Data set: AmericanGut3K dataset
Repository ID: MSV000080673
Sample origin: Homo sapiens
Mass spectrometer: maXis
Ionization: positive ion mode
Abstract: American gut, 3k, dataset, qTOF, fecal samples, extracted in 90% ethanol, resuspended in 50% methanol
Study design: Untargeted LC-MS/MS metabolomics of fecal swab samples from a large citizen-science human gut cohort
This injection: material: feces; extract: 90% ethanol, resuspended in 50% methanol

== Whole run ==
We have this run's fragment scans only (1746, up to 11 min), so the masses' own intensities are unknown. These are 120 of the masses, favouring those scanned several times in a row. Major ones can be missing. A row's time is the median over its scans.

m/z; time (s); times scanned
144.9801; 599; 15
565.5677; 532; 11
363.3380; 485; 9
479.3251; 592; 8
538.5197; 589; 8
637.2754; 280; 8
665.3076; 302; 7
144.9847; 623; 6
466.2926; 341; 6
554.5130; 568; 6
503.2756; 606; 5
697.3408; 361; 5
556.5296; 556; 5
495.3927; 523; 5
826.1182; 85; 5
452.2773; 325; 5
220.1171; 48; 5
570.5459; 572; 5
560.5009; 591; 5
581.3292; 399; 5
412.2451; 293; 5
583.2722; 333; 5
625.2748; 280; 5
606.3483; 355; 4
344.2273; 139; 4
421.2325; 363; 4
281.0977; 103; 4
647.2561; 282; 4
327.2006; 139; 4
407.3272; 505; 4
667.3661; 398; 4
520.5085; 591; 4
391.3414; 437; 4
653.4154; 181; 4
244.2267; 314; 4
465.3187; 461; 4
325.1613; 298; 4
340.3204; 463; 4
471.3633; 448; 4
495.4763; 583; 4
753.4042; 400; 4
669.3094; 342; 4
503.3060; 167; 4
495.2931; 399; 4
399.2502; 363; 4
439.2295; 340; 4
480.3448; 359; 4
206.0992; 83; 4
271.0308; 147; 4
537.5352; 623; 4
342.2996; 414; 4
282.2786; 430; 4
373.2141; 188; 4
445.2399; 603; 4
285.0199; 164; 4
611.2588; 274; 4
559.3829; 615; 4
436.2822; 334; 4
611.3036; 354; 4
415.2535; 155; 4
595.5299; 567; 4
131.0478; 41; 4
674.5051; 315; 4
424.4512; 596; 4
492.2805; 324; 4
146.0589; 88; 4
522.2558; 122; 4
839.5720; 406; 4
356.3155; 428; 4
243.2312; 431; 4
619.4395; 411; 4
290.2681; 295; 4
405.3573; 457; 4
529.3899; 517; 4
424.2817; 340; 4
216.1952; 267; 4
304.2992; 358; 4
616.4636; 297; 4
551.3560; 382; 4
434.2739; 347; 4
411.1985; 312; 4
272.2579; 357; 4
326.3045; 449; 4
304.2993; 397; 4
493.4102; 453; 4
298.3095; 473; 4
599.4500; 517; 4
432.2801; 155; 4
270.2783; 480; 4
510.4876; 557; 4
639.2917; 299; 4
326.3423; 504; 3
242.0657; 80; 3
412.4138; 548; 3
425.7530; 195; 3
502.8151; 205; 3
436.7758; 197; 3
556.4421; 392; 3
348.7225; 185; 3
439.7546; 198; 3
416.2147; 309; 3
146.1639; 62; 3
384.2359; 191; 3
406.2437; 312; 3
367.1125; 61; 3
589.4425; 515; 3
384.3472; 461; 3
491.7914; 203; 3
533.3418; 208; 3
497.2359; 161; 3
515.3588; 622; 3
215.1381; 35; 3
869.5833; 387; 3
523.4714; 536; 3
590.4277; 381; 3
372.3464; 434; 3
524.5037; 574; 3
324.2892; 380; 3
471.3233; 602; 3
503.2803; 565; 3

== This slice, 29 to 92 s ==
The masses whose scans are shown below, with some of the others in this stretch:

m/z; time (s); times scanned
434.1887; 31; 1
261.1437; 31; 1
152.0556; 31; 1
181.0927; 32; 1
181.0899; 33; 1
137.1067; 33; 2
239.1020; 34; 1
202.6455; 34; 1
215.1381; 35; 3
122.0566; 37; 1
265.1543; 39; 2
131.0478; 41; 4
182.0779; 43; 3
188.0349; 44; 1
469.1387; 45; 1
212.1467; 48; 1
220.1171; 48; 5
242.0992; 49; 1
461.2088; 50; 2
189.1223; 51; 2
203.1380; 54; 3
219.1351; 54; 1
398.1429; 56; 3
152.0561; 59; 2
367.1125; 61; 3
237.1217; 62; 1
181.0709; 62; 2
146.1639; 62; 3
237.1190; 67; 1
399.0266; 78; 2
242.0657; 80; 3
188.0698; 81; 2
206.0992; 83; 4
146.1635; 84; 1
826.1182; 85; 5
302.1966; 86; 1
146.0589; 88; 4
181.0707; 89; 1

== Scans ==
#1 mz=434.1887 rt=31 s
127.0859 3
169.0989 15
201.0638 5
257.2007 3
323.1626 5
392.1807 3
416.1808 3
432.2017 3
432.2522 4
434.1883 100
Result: Best ion formula, uncertain: C25H28N3O2S+. This scan alone may not settle the call.

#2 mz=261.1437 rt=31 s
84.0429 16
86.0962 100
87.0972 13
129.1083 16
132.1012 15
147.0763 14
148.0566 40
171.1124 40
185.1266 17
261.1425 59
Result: Best ion formula, uncertain: C11H21N2O5+. Likely class: Carboxylic acids and derivatives.
Annotated peaks: 84.0429 = C4H6NO+ (C7H15NO4 lost) | 86.0962 = C5H12N+ (C6H9NO5 lost) | 132.1012 = C6H14NO2+ (C5H7NO3 lost) | 171.1124 = C8H15N2O2+ (C3H6O3 lost) | 185.1266 = C9H17N2O2+ (C2H4O3 lost) | 261.1425 = C11H21N2O5+ (precursor)

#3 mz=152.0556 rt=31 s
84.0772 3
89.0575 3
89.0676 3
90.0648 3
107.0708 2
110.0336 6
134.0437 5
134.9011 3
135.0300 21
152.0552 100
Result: The ion is C4H10NO5+. This scan alone may not settle the call.

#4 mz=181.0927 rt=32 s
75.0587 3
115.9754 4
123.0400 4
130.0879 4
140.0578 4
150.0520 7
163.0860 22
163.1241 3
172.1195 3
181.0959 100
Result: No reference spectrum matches. Formula: undetermined.

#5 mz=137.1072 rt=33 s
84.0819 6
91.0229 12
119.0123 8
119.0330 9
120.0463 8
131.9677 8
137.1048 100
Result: The ion is C8H13N2+. This scan alone may not settle the call.

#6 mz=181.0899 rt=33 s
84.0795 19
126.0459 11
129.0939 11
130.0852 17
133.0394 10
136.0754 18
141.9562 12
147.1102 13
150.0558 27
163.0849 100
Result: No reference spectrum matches. Formula: undetermined.

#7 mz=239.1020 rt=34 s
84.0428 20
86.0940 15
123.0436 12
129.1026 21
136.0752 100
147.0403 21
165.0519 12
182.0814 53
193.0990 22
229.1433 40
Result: [M+H]+ of C11H14N2O4; a weak lead is Gly-Tyr, NCC(=O)NC(Cc1ccc(O)cc1)C(=O)O or something close to it.

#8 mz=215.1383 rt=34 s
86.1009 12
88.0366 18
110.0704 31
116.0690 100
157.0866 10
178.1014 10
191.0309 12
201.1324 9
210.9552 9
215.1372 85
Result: Ion C10H19N2O3+, likely [M+H]+ of C10H18N2O3; structure open. Likely class: Carboxylic acids and derivatives. This scan alone may not settle the call.
Annotated peaks: 116.0690 = C5H10NO2+ (C5H9NO lost) | 215.1372 = C10H19N2O3+ (precursor)

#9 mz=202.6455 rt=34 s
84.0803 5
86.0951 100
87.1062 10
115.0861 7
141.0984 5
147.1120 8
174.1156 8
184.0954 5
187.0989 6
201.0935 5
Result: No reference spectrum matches. Formula: undetermined.

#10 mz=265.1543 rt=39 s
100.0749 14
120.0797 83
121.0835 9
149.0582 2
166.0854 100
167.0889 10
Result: [M+H]+ of C14H20N2O3; a weak lead is 2-(5-aminopentanoylamino)-3-phenylpropanoic acid, NCCCCC(=O)NC(Cc1ccccc1)C(=O)O or something close to it. Likely class: Carboxylic acids and derivatives.
Annotated peaks: 100.0749 = C5H10NO+ (C9H11NO2 lost) | 120.0797 = C8H10N+ (C6H11NO3 lost) | 166.0854 = C9H12NO2+ (C5H9NO lost)
Candidates for C14H20N2O3 [M+H]+, with the chance of each: 2-(5-aminopentanoylamino)-3-phenylpropanoic acid, NCCCCC(=O)NC(Cc1ccccc1)C(=O)O, p=0.24 | 2-(4-aminopentanoylamino)-3-phenylpropanoic acid, CC(N)CCC(=O)NC(Cc1ccccc1)C(=O)O, p=0.11 | 2-[(4-amino-2-methylbutanoyl)amino]-3-phenylpropanoic acid, CC(CCN)C(=O)NC(Cc1ccccc1)C(=O)O, p=0.04 | not listed, p=0.61

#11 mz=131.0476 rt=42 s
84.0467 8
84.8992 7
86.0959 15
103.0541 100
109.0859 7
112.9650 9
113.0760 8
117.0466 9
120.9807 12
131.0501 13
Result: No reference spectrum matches. Formula: undetermined. Small ions: 103.0541 C8H7+.

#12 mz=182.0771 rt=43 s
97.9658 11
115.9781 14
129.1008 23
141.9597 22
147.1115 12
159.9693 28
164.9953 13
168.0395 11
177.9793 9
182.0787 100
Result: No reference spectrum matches. Formula: undetermined.

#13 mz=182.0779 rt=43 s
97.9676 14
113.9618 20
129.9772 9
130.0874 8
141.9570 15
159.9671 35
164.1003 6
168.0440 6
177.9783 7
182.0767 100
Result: Best ion formula, uncertain: C7H13NNaO3+. This scan alone may not settle the call.

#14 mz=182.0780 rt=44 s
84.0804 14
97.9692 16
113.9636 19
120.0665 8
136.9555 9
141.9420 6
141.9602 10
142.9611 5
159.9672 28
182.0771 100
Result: Best ion formula, uncertain: C7H13NNaO3+. This scan alone may not settle the call.

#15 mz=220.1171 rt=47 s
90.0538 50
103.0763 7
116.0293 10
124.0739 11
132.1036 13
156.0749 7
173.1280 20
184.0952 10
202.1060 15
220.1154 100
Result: Tentatively pantothenic acid, CC(C)(CO)C(O)C(=O)NCCC(=O)O (C9H17NO5, [M+H]+).
Annotated peaks: 90.0538 = C3H8NO2+ (C6H10O3 lost) | 124.0739 = C7H10NO+ | 184.0952 = C9H14NO3+ (2 H2O lost) | 202.1060 = C9H16NO4+ (H2O lost) | 220.1154 = C9H18NO5+ (precursor)
Candidates for C9H17NO5 [M+H]+, with the chance of each: pantothenic acid, CC(C)(CO)C(O)C(=O)NCCC(=O)O, p=0.58 | not listed, p=0.42

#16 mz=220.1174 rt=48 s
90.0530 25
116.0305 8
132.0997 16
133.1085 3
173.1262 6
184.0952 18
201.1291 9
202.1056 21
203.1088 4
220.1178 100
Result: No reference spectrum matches. Formula: undetermined. Precursor loses H2O to 202.1056, 2 H2O to 184.0952.

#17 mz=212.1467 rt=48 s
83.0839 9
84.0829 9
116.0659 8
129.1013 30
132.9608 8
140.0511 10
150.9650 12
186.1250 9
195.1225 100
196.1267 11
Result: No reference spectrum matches. Formula: undetermined. Small ions: 129.1013 C6H13N2O+.

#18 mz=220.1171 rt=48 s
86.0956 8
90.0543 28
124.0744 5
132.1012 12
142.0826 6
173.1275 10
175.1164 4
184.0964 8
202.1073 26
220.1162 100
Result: Tentatively pantothenic acid, CC(C)(CO)C(O)C(=O)NCCC(=O)O (C9H17NO5, [M+H]+).

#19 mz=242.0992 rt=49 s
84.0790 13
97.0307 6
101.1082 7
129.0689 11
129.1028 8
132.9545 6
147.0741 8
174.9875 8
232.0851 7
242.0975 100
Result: Elutes with scan 15, and together they fit one molecule, C9H17NO5, as [M+H]+ there and [M+Na]+ here. The ion is then C9H17NNaO5+.

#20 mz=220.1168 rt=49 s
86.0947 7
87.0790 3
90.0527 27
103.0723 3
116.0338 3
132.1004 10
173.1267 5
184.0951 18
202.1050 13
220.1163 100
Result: The ion is C9H18NO5+. This scan alone may not settle the call.
Annotated peaks: 87.0790 = C5H11O+ (C4H7NO4 lost) | 116.0338 = C4H6NO3+ (C5H12O2 lost) | 132.1004 = C6H14NO2+ (C3H4O3 lost) | 184.0951 = C9H14NO3+ (2 H2O lost) | 202.1050 = C9H16NO4+ (H2O lost) | 220.1163 = C9H18NO5+ (precursor)

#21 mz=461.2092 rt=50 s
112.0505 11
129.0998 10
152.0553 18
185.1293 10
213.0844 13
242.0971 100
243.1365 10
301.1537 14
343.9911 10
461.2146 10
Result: Comes out with scan 15, and together they fit one molecule, C9H17NO5, as [M+H]+ there and [2M+Na]+ here. So this ion is probably C18H34N2NaO10+.
Annotated peaks: 213.0844 = C9H13N2O4+ | 242.0971 = C9H17NNaO5+ | 243.1365 = C16H19O2+

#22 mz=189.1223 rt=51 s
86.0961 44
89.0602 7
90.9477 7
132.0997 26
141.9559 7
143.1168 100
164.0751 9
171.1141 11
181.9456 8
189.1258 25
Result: [M+H]+ of C8H16N2O3; a weak lead is Gly-Leu, CC(C)CC(NC(=O)CN)C(=O)O or something close to it. Likely class: Carboxylic acids and derivatives. This scan alone may not settle the call.
Annotated peaks: 86.0961 = C5H12N+ (C3H5NO3 lost) | 143.1168 = C7H15N2O+ (CH2O2 lost)

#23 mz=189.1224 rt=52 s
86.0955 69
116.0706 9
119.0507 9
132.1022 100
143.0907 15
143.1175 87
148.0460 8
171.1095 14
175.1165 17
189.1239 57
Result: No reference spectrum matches. Formula: undetermined. Small ions: 86.0955 C5H12N+. Commonly read as 86.0955 (leucine or isoleucine immonium), though other structures fit.

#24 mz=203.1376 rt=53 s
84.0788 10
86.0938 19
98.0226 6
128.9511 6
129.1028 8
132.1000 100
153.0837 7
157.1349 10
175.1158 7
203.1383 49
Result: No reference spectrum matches. Formula: undetermined.

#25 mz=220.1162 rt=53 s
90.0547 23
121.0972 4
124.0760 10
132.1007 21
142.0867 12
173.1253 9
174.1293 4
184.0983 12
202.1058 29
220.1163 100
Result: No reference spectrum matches. Formula: undetermined. Small ions: 132.1007 C6H14NO2+, 90.0547 C3H8NO2+.

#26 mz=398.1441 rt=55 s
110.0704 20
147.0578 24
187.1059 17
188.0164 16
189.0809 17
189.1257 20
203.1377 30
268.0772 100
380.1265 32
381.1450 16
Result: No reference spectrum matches. Formula: undetermined. Small ions: 110.0704 C5H8N3+. Commonly read as 110.0704 (histidine immonium), though other structures fit.

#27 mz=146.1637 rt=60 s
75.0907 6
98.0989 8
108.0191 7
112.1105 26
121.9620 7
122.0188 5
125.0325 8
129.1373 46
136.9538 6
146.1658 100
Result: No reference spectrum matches. Formula: undetermined. Precursor loses NH3 to 129.1373. Small ions: 129.1373 C7H17N2+, 75.0907 C3H11N2+.

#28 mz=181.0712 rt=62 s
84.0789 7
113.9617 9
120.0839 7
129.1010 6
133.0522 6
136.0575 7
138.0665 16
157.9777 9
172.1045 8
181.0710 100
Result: The ion is C7H9N4O2+. This scan alone may not settle the call.

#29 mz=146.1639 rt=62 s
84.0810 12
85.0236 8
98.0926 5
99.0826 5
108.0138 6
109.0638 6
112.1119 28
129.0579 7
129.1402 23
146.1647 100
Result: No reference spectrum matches. Formula: undetermined.

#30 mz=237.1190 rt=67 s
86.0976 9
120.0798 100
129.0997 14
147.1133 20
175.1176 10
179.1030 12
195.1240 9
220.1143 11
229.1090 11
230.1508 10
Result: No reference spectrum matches. Formula: undetermined.

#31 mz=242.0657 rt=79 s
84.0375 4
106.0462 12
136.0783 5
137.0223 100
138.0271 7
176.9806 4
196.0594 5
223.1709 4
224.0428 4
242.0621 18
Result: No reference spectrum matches. Formula candidates: C10H12NO6+, score 0.58. Top candidate: [M+H]+ of C10H11NO6. Under C10H12NO6+: assigned product ions: 196.0594 C9H10NO4+, 137.0223 C7H5O3+.

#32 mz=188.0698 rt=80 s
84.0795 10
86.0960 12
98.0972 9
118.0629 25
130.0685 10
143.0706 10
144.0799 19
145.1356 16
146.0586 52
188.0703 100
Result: The ion is C11H10NO2+.

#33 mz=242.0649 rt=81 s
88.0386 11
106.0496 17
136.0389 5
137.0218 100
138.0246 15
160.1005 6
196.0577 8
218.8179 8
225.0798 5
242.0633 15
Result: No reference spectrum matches. Formula candidates: C10H12NO6+, score 0.53. Top candidate: [M+H]+ of C10H11NO6. Under C10H12NO6+: fragment formulas: 137.0218 C7H5O3+, 136.0389 C7H6NO2+, 106.0496 C3H8NO3+, 88.0386 C3H6NO2+.

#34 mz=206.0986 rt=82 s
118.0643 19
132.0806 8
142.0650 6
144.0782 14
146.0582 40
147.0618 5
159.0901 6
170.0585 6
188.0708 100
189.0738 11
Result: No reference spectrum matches. Formula: undetermined. Small ions: 118.0643 C8H8N+.

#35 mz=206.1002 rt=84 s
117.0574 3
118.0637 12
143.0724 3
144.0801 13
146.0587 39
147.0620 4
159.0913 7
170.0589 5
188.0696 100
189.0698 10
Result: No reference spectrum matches. Formula: undetermined. Small ions: 144.0801 C10H10N+, 118.0637 C8H8N+.

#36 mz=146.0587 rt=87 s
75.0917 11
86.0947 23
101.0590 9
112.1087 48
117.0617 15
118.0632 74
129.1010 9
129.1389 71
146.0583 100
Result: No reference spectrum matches. Formula: undetermined. Precursor loses CO to 118.0632. Small ions: 101.0590 C5H9O2+.

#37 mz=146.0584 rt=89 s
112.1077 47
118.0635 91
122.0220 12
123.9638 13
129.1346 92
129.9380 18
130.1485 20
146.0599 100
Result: The ion is C9H8NO+.

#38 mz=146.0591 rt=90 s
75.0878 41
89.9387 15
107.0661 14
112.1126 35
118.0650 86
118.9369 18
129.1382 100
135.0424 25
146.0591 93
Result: Best ion formula, uncertain: C9H8NO+. This scan alone may not settle the call.

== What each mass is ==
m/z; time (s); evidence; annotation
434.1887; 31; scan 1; tentatively C25H28N3O2S+
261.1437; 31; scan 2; tentatively C11H21N2O5+
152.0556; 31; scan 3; probably C4H10NO5+
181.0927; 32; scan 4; unknown
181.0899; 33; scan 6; unknown
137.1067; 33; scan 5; probably C8H13N2+
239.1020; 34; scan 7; tentatively Gly-Tyr or an isomer, C11H14N2O4 [M+H]+
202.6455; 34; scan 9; unknown
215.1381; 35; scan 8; probably C10H18N2O3 [M+H]+
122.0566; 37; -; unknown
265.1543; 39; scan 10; tentatively 2-(5-aminopentanoylamino)-3-phenylpropanoic acid or an isomer, C14H20N2O3 [M+H]+
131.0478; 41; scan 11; unknown
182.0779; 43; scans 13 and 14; tentatively C7H13NNaO3+
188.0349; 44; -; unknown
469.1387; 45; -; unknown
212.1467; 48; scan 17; unknown
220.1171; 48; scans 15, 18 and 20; tentatively pantothenic acid, C9H17NO5 [M+H]+
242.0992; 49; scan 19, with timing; probably [M+Na]+ of the molecule that gives 220.1171 (tentatively pantothenic acid)
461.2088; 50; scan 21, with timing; probably [2M+Na]+ of the molecule that gives 220.1171 (tentatively pantothenic acid)
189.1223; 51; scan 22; tentatively Gly-Leu or an isomer, C8H16N2O3 [M+H]+
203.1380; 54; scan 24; unknown
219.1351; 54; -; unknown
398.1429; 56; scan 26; unknown
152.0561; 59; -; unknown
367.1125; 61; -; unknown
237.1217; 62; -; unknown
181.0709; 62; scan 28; probably C7H9N4O2+
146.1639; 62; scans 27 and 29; unknown
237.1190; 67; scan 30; unknown
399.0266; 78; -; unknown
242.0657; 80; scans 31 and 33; unknown
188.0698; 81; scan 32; probably C11H10NO2+
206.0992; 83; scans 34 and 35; unknown
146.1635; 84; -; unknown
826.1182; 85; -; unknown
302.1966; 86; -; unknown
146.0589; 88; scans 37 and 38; probably C9H8NO+
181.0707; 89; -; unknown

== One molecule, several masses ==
- At 48 s, 3 masses probably come from one molecule, tentatively pantothenic acid (C9H17NO5): 220.1171 [M+H]+, 242.0992 [M+Na]+ and 461.2088 [2M+Na]+.